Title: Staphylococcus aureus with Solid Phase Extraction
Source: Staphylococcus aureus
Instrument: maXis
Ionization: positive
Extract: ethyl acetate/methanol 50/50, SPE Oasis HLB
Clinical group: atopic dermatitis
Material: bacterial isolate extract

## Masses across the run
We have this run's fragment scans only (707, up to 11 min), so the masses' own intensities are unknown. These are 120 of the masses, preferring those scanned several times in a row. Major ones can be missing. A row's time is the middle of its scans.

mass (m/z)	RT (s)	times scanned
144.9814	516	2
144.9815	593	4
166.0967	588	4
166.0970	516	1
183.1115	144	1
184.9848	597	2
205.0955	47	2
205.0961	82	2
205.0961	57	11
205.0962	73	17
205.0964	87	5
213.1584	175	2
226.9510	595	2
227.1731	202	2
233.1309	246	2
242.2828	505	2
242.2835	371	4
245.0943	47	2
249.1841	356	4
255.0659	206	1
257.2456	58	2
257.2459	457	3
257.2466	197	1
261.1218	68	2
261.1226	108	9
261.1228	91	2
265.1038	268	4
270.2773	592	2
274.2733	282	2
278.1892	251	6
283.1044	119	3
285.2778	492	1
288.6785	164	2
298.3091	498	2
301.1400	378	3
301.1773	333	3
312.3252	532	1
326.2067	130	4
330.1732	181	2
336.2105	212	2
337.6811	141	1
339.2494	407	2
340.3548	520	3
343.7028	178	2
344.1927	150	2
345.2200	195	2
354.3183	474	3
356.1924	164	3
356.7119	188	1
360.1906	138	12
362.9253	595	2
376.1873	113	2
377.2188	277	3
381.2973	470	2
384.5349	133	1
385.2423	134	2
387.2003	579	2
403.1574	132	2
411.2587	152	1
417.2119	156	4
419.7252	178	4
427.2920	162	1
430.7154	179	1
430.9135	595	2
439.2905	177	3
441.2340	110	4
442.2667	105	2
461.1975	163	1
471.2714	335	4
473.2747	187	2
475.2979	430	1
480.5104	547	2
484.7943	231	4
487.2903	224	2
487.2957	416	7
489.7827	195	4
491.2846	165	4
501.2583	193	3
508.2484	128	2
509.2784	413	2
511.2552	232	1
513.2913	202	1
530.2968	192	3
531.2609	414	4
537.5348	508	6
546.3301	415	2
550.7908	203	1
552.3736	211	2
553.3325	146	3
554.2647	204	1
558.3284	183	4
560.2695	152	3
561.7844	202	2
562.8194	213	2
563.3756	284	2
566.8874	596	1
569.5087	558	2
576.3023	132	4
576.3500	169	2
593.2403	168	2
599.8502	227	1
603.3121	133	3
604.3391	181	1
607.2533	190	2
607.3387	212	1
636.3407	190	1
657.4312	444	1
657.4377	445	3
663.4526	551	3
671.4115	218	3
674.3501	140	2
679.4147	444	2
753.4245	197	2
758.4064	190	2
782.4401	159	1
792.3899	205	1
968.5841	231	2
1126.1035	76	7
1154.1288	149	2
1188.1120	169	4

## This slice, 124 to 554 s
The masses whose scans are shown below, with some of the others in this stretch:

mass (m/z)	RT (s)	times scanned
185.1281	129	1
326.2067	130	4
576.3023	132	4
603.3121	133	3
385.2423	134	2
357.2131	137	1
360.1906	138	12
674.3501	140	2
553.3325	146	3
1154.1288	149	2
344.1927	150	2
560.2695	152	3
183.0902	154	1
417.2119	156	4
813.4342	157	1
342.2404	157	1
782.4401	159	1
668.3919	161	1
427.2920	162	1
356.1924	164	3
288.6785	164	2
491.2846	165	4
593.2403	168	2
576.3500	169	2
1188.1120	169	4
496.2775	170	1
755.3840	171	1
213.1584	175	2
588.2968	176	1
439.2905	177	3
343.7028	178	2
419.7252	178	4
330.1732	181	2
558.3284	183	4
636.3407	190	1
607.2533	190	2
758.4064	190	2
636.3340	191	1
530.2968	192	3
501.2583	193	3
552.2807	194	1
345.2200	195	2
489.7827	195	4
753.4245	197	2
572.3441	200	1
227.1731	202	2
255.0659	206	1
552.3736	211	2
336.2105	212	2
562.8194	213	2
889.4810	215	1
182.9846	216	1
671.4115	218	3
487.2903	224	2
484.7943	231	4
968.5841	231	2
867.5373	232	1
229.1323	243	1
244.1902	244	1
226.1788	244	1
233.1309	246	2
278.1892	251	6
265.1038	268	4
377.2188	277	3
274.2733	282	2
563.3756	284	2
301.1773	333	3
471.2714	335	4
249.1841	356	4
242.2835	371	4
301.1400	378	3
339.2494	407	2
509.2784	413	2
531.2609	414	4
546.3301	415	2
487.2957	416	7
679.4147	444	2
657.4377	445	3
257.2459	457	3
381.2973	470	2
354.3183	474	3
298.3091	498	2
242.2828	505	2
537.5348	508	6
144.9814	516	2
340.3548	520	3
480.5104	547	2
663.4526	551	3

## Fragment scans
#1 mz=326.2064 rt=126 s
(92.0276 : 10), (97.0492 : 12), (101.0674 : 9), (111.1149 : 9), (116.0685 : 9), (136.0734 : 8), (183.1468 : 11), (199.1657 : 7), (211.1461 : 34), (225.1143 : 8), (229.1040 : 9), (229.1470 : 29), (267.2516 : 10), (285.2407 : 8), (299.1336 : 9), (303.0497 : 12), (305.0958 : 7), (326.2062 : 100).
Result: Tentative composition C16H28N3O4+. A better scan would help confirm this.

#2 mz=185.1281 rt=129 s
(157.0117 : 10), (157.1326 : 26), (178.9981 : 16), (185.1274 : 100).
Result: C9H17N2O2+; most likely C9H16N2O2 as [M+H]+. No structure assigned.

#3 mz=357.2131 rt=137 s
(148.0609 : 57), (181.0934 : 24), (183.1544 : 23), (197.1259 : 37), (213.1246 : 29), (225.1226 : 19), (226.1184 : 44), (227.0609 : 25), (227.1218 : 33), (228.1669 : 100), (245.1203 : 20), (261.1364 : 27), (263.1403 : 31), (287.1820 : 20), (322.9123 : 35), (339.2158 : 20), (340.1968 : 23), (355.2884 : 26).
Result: The ion is C16H29N4O5+. A better scan would help confirm this.
Annotated peaks:
- 148.0609: C5H10NO4+
- 181.0934: C4H13N4O4+ (loss of C12H16O)
- 225.1226: C11H17N2O3+ (loss of C5H12N2O2)
- 226.1184: C10H16N3O3+ (loss of C6H13NO2)
- 261.1364: C13H17N4O2+
- 263.1403: C14H19N2O3+

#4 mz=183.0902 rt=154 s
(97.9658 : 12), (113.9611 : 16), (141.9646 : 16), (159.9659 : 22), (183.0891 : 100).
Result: Likely inorganic or metal-containing ion. A better scan would help confirm this.

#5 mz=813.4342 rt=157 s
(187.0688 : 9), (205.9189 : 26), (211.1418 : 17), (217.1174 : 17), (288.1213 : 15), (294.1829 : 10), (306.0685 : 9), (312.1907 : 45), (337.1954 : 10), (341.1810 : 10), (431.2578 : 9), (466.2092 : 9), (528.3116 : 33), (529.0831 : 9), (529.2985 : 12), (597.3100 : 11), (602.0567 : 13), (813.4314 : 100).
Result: C36H61N8O13+; most likely C36H60N8O13 as [M+H]+. No structure assigned. A better scan would help confirm this.

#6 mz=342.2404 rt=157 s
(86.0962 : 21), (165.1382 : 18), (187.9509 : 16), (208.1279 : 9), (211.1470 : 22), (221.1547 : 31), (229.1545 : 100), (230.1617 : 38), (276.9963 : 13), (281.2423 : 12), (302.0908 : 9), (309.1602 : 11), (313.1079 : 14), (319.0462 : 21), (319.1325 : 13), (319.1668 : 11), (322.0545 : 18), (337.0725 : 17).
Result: C17H32N3O4+; most likely C17H31N3O4 as [M+H]+. No structure assigned. A better scan would help confirm this.
Possible structures for C17H31N3O4 [M+H]+ (probability):
- diprotin A, CCC(C)C(N)C(=O)N1CCCC1C(=O)NC(C(=O)O)C(C)CC, p=32%
- Leu-Pro-Ile, CCC(C)C(NC(=O)C1CCCN1C(=O)C(N)CC(C)C)C(=O)O, p=4%
- Ile-Pro-Leu, CCC(C)C(N)C(=O)N1CCCC1C(=O)NC(CC(C)C)C(=O)O, p=3%
- none of these, p=61%
Annotated peaks:
- 86.0962: C5H12N+
- 165.1382: C10H17N2+ (loss of C7H15NO4)
- 208.1279: C7H18N3O4+ (loss of C10H14)
- 211.1470: C16H19+
- 221.1547: C14H21O2+ (loss of C3H11N3O2)
- 229.1545: C11H21N2O3+ (loss of C6H11NO)

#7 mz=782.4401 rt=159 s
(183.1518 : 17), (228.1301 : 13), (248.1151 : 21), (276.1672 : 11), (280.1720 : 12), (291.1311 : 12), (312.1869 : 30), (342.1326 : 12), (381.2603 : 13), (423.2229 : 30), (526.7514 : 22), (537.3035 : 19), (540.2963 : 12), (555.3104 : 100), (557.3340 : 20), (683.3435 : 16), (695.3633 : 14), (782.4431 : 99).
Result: Tentatively CCC(C)C(NC(=O)C(N)CC(N)=O)C(=O)N1CCCC1C(=O)N1CCCC1C(=O)NC(CC(C)C)C(=O)NC(C(=O)NC(CCC(N)=O)C(=O)O)C(C)O or a related isomer (C35H59N9O11, [M+H]+). Likely class: Polypeptides. A better scan would help confirm this.
Possible structures for C35H59N9O11 [M+H]+ (probability):
- CCC(C)C(NC(=O)C(N)CC(N)=O)C(=O)N1CCCC1C(=O)N1CCCC1C(=O)NC(CC(C)C)C(=O)NC(C(=O)NC(CCC(N)=O)C(=O)O)C(C)O, p=21%
- none of these, p=79%
Annotated peaks:
- 683.3435: C33H47N8O8+
- 782.4431: C35H60N9O11+ precursor

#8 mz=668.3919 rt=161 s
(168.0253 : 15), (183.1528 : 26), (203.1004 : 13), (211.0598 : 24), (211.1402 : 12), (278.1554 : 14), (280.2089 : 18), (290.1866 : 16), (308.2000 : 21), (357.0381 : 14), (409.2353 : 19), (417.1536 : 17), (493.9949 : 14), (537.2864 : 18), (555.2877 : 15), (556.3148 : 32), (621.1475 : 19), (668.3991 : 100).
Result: Tentative composition C31H54N7O9+. A better scan would help confirm this.
Possible structures for C31H53N7O9 [M+H]+ (probability):
- CCC(C)C(N)C(=O)N1CCCC1C(=O)N1CCCC1C(=O)NC(CC(C)C)C(=O)NC(C(=O)NC(CCC(N)=O)C(=O)O)C(C)O, p=24%
- none of these, p=76%
Annotated peaks:
- 211.1402: C6H19N4O4+
- 537.2864: C26H41N4O8+ (loss of C5H13N3O)
- 555.2877: C28H39N6O6+
- 668.3991: C31H54N7O9+ precursor

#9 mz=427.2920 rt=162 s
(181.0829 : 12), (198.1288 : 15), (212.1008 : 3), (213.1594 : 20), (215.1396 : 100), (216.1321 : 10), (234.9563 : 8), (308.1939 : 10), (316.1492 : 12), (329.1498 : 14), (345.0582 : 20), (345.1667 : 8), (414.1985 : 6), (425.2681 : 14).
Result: C21H39N4O5+; most likely C21H38N4O5 as [M+H]+. No structure assigned. Likely class: Polypeptides. A better scan would help confirm this.
Possible structures for C21H38N4O5 [M+H]+ (probability):
- CC(C)CC(NC(=O)C(N)C(C)C)C(=O)N1CCCC1C(=O)NC(C(=O)O)C(C)C, p=8%
- CCC(C)C(NC(=O)C(N)C(C)C)C(=O)N1CCCC1C(=O)NC(C(=O)O)C(C)C (in silico), p=4%
- CC(C)CC(N)C(=O)NC(C(=O)N1CCCC1C(=O)NC(C(=O)O)C(C)C)C(C)C (in silico), p=4%
- none of these, p=84%
Annotated peaks:
- 181.0829: C5H13N2O5+
- 198.1288: C14H16N+
- 213.1594: C11H21N2O2+
- 215.1396: C10H19N2O3+
- 216.1321: C9H18N3O3+
- 308.1939: C16H26N3O3+ (loss of C5H13NO2)

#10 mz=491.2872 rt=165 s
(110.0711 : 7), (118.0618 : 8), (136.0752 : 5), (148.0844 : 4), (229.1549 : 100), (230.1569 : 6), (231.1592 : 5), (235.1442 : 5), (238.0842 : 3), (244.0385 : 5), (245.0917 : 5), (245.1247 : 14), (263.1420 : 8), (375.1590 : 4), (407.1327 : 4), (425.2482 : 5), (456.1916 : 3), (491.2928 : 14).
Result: Tentatively tyrosyl-l-valyl-l-prolyl-l-leucine, CC(C)CC(NC(=O)C1CCCN1C(=O)C(NC(=O)C(N)Cc1ccc(O)cc1)C(C)C)C(=O)O or a related isomer (C25H38N4O6, [M+H]+).
Possible structures for C25H38N4O6 [M+H]+ (probability):
- tyrosyl-l-valyl-l-prolyl-l-leucine, CC(C)CC(NC(=O)C1CCCN1C(=O)C(NC(=O)C(N)Cc1ccc(O)cc1)C(C)C)C(=O)O, p=28%
- CCC(C)C(NC(=O)C1CCCN1C(=O)C(NC(=O)C(N)Cc1ccc(O)cc1)C(C)C)C(=O)O (in silico), p=7%
- none of these, p=65%
Annotated peaks:
- 110.0711: C5H8N3+
- 136.0752: C8H10NO+
- 229.1549: C11H21N2O3+
- 235.1442: C13H19N2O2+
- 245.0917: C13H13N2O3+
- 263.1420: C19H19O+

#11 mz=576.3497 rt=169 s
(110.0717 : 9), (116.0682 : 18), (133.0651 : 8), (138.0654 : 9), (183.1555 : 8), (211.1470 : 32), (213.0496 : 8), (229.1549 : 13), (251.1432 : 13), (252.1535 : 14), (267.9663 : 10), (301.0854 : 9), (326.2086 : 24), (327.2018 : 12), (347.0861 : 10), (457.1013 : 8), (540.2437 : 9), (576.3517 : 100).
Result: C28H46N7O6+; most likely C28H45N7O6 as [M+H]+. No structure assigned. A better scan would help confirm this.
Annotated peaks:
- 110.0717: C5H8N3+
- 133.0651: C9H9O+
- 138.0654: C6H8N3O+
- 211.1470: C16H19+
- 229.1549: C11H21N2O3+
- 576.3517: C28H46N7O6+ precursor

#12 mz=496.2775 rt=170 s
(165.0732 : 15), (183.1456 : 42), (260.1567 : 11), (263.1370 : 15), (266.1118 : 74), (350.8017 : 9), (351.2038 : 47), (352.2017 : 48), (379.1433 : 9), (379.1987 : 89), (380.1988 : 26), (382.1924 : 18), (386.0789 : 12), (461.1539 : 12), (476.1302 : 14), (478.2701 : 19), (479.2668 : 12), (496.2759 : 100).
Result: Losses from the precursor: H2O to 478.2701. Tentative formulas, best first: C28H38N3O5+, score 0.19. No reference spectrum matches.

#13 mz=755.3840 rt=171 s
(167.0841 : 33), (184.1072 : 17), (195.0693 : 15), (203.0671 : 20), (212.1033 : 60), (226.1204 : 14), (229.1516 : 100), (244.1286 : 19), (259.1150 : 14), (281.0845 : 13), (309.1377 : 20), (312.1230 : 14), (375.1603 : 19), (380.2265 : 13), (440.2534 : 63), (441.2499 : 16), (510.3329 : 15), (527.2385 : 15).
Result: C33H55N8O12+; most likely C33H54N8O12 as [M+H]+. No structure assigned. A better scan would help confirm this.
Annotated peaks:
- 167.0841: C13H11+
- 184.1072: C8H14N3O2+
- 212.1033: C9H14N3O3+

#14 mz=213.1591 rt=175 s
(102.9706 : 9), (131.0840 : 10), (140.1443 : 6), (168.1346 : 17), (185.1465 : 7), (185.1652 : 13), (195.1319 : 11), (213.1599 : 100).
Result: Tentative composition C11H21N2O2+.

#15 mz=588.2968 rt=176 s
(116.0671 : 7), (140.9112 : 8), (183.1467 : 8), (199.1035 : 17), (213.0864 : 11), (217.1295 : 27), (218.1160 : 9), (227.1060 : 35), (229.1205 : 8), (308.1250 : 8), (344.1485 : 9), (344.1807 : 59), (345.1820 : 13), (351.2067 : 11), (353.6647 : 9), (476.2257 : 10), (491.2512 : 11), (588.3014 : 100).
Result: C29H42N5O8+; most likely C29H41N5O8 as [M+H]+. No structure assigned. A better scan would help confirm this.
Annotated peaks:
- 199.1035: C4H15N4O5+
- 213.0864: C9H13N2O4+
- 217.1295: C8H17N4O3+
- 218.1160: C13H16NO2+
- 227.1060: C15H15O2+
- 229.1205: C15H17O2+
- 344.1485: C19H22NO5+
- 491.2512: C24H35N4O7+ (loss of C5H7NO)
- 588.3014: C29H42N5O8+ precursor

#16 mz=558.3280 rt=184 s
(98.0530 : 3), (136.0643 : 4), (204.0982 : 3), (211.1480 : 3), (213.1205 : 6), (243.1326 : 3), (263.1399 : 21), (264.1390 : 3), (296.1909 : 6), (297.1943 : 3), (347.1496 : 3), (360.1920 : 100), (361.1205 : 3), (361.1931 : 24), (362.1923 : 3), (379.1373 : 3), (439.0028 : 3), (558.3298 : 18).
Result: Likely CC(C)C(N)C(=O)NC(C(=O)N1CCCC1C(=O)N1CCCC1C(=O)NC(Cc1ccccc1)C(=O)O)C(C)C or a close isomer (C29H43N5O6, [M+H]+). Likely class: Polypeptides. A better scan would help confirm this.
Annotated peaks:
- 296.1909: C10H26N5O5+
- 360.1920: C19H26N3O4+ (loss of C10H18N2O2)
- 558.3298: C29H44N5O6+ precursor

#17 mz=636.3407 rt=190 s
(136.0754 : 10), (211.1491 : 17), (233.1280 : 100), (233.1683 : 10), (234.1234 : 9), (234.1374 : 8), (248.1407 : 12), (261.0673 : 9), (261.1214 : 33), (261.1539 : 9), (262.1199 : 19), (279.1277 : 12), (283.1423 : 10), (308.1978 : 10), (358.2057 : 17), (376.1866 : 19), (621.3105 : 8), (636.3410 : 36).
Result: C34H46N5O7+; most likely C34H45N5O7 as [M+H]+. No structure assigned. A better scan would help confirm this.
Annotated peaks:
- 136.0754: C8H10NO+
- 211.1491: C16H19+
- 233.1280: C13H17N2O2+
- 234.1234: C12H16N3O2+
- 261.1539: C10H21N4O4+
- 279.1277: C9H19N4O6+
- 283.1423: C17H19N2O2+
- 358.2057: C15H28N5O5+
- 636.3410: C34H46N5O7+ precursor

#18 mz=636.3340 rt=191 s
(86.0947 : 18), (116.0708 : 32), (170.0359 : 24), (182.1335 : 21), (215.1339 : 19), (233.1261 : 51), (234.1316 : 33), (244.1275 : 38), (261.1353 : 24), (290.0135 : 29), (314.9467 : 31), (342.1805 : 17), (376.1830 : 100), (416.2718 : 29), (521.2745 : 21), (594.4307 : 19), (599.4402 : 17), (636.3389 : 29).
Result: C34H46N5O7+; most likely C34H45N5O7 as [M+H]+. No structure assigned. A better scan would help confirm this.
Annotated peaks:
- 86.0947: C5H12N+
- 116.0708: C5H10NO2+
- 244.1275: C10H18N3O4+
- 521.2745: C29H37N4O5+ (loss of C5H9NO2)
- 636.3389: C34H46N5O7+ precursor

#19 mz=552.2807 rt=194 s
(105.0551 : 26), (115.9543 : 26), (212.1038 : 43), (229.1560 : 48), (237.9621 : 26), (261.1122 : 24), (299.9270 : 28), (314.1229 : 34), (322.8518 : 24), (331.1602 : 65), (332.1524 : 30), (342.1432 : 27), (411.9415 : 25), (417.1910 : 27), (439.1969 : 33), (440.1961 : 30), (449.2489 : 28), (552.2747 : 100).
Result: C27H39N5NaO6+; most likely C27H39N5O6 as [M+Na]+. No structure assigned. A better scan would help confirm this.
Possible structures for C27H39N5O6 [M+Na]+ (probability):
- CCC(C)C(NC(=O)C1CCCN1C(=O)C(Cc1ccccc1)NC(=O)C1CCCN1C(=O)CN)C(=O)O, p=35%
- CC(C)CC(NC(=O)C1CCCN1C(=O)C(Cc1ccccc1)NC(=O)C1CCCN1C(=O)CN)C(=O)O, p=8%
- none of these, p=57%
Annotated peaks:
- 105.0551: C4H9O3+
- 552.2747: C27H39N5NaO6+ precursor

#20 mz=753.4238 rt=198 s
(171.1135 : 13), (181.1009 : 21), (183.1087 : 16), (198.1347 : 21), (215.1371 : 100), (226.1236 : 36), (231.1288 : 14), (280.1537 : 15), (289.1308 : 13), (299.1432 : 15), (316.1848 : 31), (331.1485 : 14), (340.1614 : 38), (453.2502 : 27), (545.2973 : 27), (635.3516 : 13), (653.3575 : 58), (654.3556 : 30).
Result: Formula: undetermined. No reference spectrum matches.

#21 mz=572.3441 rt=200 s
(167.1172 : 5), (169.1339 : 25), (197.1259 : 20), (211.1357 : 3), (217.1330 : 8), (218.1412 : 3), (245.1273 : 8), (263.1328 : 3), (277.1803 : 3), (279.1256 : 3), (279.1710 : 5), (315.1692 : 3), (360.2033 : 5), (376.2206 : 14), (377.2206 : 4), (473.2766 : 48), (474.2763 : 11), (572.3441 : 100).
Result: C30H46N5O6+; most likely C30H45N5O6 as [M+H]+. No structure assigned.
Possible structures for C30H45N5O6 [M+H]+ (probability):
- CC(C)CC(NC(=O)C(Cc1ccccc1)NC(=O)C1CCCN1C(=O)C1CCCN1C(=O)C(N)C(C)C)C(=O)O, p=45%
- CCC(C)C(NC(=O)C(Cc1ccccc1)NC(=O)C1CCCN1C(=O)C1CCCN1C(=O)C(N)C(C)C)C(=O)O (in silico), p=4%
- none of these, p=51%
Annotated peaks:
- 167.1172: C9H15N2O+
- 169.1339: C9H17N2O+
- 217.1330: C13H17N2O+
- 245.1273: C14H17N2O2+
- 263.1328: C9H19N4O5+
- 277.1803: C17H25O3+
- 315.1692: C18H23N2O3+
- 360.2033: C18H26N5O3+
- 473.2766: C25H37N4O5+ (loss of C5H9NO)
- 474.2763: C29H36N3O3+
- 572.3441: C30H46N5O6+ precursor

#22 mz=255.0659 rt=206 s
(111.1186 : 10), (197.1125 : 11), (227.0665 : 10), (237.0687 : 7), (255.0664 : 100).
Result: Tentative composition C15H11O4+. A better scan would help confirm this.

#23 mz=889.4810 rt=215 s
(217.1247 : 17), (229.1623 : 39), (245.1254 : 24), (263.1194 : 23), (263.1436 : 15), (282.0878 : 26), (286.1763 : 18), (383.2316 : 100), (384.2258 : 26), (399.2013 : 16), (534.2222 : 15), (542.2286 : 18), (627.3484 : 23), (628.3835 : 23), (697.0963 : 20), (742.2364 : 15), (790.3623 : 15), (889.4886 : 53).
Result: Tentative composition C46H65N8O10+.

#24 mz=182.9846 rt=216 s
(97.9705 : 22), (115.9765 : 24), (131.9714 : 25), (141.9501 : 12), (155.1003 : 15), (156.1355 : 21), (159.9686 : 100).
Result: Likely inorganic or metal-containing ion.

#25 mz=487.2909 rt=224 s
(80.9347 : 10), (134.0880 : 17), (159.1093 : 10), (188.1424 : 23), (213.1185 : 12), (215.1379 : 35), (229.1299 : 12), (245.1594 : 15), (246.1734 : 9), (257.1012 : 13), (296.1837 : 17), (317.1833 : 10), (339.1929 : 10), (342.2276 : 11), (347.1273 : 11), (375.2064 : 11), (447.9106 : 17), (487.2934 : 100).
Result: Tentative composition C26H39N4O5+. A better scan would help confirm this.
Annotated peaks:
- 188.1424: C13H18N+
- 213.1185: C5H17N4O5+
- 215.1379: C10H19N2O3+
- 229.1299: C9H17N4O3+
- 245.1594: C10H21N4O3+
- 257.1012: C13H13N4O2+
- 296.1837: C16H26NO4+ (loss of C10H13N3O)
- 342.2276: C18H32NO5+ (loss of C8H7N3)
- 375.2064: C24H27N2O2+
- 487.2934: C26H39N4O5+ precursor

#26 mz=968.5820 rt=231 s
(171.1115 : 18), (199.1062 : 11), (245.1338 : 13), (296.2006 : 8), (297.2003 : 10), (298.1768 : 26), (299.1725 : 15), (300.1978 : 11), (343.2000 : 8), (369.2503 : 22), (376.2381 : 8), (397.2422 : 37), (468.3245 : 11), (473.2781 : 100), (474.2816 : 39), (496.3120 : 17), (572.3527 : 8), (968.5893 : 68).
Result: C49H78N9O11+; most likely C49H77N9O11 as [M+H]+. No structure assigned. A better scan would help confirm this.
Possible structures for C49H77N9O11 [M+H]+ (probability):
- CC(C)CC(NC(=O)C(Cc1ccccc1)NC(=O)C1CCCN1C(=O)C1CCCN1C(=O)C(NC(=O)C(NC(=O)C(NC(=O)C1CCCN1C(=O)C(N)C(C)O)C(C)C)C(C)C)C(C)C)C(=O)O, p=31%
- none of these, p=69%
Annotated peaks:
- 171.1115: C8H15N2O2+
- 968.5893: C49H78N9O11+ precursor

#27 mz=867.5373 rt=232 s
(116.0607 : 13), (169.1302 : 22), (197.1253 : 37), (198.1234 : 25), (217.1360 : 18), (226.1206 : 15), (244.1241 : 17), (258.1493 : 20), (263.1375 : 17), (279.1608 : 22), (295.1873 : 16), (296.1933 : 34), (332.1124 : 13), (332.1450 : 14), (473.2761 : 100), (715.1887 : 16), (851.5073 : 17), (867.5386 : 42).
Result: C45H71N8O9+; most likely C45H70N8O9 as [M+H]+. No structure assigned. A better scan would help confirm this.
Annotated peaks:
- 198.1234: C9H16N3O2+
- 226.1206: C15H16NO+
- 244.1241: C5H18N5O6+
- 851.5073: C44H67N8O9+ (loss of CH4)
- 867.5386: C45H71N8O9+ precursor

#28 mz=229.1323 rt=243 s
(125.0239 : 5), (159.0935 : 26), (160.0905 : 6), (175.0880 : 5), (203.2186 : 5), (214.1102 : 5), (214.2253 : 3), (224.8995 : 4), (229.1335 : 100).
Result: The ion is C14H17N2O+. A better scan would help confirm this.

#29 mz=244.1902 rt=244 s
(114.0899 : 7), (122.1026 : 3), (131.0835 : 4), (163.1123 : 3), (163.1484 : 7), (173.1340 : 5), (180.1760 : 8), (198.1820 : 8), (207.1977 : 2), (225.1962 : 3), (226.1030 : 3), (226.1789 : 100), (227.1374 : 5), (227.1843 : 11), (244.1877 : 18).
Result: C13H26NO3+; most likely C13H25NO3 as [M+H]+. No structure assigned.
Possible structures for C13H25NO3 [M+H]+ (probability):
- 13-amino-13-oxotridecanoic acid, NC(=O)CCCCCCCCCCCC(=O)O (in silico), p=8%
- N-Undecanoylglycine, CCCCCCCCCCC(=O)NCC(=O)O, p=5%
- NCCCC(=O)CCCCCCCCC(=O)O (in silico), p=4%
- none of these, p=83%
Annotated peaks:
- 114.0899: C6H12NO+ (loss of C7H14O2)
- 163.1484: C12H19+
- 180.1760: C12H22N+ (loss of CH2O2 + H2O)
- 226.1789: C13H24NO2+ (loss of H2O)
- 244.1877: C13H26NO3+ precursor

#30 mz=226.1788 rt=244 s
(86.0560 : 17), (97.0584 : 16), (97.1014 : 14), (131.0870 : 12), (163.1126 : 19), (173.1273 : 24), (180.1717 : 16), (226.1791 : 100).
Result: Appears at about the same time as scan 29, and together they fit one molecule, C13H25NO3, as [M+H]+ there and [M+H-H2O]+ here. So this ion is probably C13H24NO2+.

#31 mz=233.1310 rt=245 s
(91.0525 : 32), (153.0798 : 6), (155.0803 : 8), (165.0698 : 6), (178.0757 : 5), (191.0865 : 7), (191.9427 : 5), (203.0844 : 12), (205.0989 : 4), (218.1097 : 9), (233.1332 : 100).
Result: Tentative composition C18H17+.
Annotated peaks:
- 91.0525: C7H7+ (loss of C11H10)
- 165.0698: C13H9+ (loss of C5H8)
- 191.0865: C15H11+ (loss of C3H6)
- 203.0844: C16H11+ (loss of C2H6)
- 205.0989: C16H13+ (loss of C2H4)
- 233.1332: C18H17+ precursor

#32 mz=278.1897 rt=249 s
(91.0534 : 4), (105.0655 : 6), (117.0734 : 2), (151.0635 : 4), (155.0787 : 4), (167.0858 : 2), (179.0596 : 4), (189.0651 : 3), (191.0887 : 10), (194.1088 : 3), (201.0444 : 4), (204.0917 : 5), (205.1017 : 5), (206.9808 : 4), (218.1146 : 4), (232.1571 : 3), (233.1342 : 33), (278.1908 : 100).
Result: The ion is C20H24N+.
Annotated peaks:
- 91.0534: C7H7+ (loss of C13H17N)
- 167.0858: C13H11+ (loss of C7H13N)
- 205.1017: C16H13+ (loss of C4H11N)
- 233.1342: C18H17+ (loss of C2H7N)
- 278.1908: C20H24N+ precursor

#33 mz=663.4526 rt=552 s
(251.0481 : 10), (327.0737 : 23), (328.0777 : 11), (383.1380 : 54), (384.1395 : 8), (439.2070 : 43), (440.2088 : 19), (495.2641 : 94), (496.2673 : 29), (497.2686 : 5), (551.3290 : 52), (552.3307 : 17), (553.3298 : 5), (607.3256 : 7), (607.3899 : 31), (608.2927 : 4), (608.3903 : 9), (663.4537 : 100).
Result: Tris(2,4-di-tert-butylphenyl)phosphate, C42H63O4P, [M+H]+, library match (level 2). SMILES CC(C)(C)c1ccc(OP(=O)(Oc2ccc(C(C)(C)C)cc2C(C)(C)C)Oc2ccc(C(C)(C)C)cc2C(C)(C)C)c(C(C)(C)C)c1.
Annotated peaks:
- 327.0737: C18H16O4P+
- 383.1380: C22H24O4P+
- 495.2641: C30H40O4P+ (loss of C12H24)
- 551.3290: C34H48O4P+ (loss of C8H16)
- 607.3899: C38H56O4P+ (loss of C4H8)
- 663.4537: C42H64O4P+ precursor

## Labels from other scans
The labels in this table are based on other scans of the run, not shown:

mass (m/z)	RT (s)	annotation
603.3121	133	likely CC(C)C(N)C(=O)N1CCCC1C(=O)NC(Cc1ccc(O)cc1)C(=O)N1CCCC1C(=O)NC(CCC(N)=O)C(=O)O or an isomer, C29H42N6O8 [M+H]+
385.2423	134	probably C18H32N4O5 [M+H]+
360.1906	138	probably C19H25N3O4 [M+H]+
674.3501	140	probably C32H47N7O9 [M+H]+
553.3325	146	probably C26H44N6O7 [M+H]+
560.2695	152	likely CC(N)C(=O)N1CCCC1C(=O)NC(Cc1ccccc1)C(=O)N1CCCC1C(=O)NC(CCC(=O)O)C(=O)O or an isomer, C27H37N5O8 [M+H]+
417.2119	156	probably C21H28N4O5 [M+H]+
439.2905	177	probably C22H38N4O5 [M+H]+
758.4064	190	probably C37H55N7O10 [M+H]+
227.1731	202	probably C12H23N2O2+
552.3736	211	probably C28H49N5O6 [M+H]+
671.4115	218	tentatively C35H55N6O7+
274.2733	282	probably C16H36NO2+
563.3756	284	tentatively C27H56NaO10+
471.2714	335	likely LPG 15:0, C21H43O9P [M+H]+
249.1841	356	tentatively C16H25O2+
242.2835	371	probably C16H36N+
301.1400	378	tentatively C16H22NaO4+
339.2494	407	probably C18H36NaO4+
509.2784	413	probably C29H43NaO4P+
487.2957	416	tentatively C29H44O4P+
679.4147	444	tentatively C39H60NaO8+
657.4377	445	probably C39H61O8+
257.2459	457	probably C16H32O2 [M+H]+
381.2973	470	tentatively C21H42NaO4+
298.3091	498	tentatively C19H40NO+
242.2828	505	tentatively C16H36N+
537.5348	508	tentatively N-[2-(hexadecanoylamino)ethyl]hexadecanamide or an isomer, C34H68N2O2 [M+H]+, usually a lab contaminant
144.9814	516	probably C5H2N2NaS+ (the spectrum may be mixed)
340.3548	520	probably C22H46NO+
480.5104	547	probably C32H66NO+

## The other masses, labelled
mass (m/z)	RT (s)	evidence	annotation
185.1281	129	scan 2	probably C9H16N2O2 [M+H]+
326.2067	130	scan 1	tentatively C16H28N3O4+
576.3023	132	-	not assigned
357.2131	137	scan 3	probably C16H29N4O5+
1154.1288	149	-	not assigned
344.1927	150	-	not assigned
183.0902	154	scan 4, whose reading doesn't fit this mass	not assigned
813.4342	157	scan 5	probably C36H60N8O13 [M+H]+
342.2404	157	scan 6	probably C17H31N3O4 [M+H]+
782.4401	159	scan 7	tentatively CCC(C)C(NC(=O)C(N)CC(N)=O)C(=O)N1CCCC1C(=O)N1CCCC1C(=O)NC(CC(C)C)C(=O)NC(C(=O)NC(CCC(N)=O)C(=O)O)C(C)O or an isomer, C35H59N9O11 [M+H]+
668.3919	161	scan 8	tentatively C31H54N7O9+
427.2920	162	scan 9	probably C21H38N4O5 [M+H]+
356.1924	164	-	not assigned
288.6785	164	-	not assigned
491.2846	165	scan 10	tentatively tyrosyl-l-valyl-l-prolyl-l-leucine or an isomer, C25H38N4O6 [M+H]+
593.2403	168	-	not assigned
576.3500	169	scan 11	probably C28H45N7O6 [M+H]+
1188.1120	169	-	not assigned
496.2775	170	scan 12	not assigned
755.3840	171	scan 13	probably C33H54N8O12 [M+H]+
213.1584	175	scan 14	tentatively C11H21N2O2+
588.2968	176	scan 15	probably C29H41N5O8 [M+H]+
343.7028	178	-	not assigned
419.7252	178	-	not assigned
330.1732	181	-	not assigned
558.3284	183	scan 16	likely CC(C)C(N)C(=O)NC(C(=O)N1CCCC1C(=O)N1CCCC1C(=O)NC(Cc1ccccc1)C(=O)O)C(C)C or an isomer, C29H43N5O6 [M+H]+
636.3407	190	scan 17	probably C34H45N5O7 [M+H]+
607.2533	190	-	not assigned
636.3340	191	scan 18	probably C34H45N5O7 [M+H]+
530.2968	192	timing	probably [M+H]+ of the molecule that gives 552.2807 (C27H39N5O6)
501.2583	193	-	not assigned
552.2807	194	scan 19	probably C27H39N5O6 [M+Na]+
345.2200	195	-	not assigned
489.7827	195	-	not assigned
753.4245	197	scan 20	not assigned
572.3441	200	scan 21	probably C30H45N5O6 [M+H]+
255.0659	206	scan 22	tentatively C15H11O4+
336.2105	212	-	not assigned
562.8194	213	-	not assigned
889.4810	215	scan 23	tentatively C46H65N8O10+
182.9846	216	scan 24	probably an inorganic or metal-containing ion
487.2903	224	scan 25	tentatively C26H39N4O5+
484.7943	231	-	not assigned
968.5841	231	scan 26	probably C49H77N9O11 [M+H]+
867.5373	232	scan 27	probably C45H70N8O9 [M+H]+
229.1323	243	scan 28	probably C14H17N2O+
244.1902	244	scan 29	probably C13H25NO3 [M+H]+
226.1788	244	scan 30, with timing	probably [M+H-H2O]+ of the molecule that gives 244.1902 (C13H25NO3)
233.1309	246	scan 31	tentatively C18H17+
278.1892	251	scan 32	C20H24N+
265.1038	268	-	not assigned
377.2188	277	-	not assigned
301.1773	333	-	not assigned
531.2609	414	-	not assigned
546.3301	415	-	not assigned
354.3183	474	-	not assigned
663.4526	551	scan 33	putatively Tris(2,4-di-tert-butylphenyl)phosphate, C42H63O4P [M+H]+, usually a lab contaminant

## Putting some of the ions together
- At 194 s, 2 masses probably come from one molecule, C27H39N5O6: 552.2807 [M+Na]+ and 530.2968 [M+H]+.
- At 244 s, 2 masses probably come from one molecule, C13H25NO3: 244.1902 [M+H]+ and 226.1788 [M+H-H2O]+.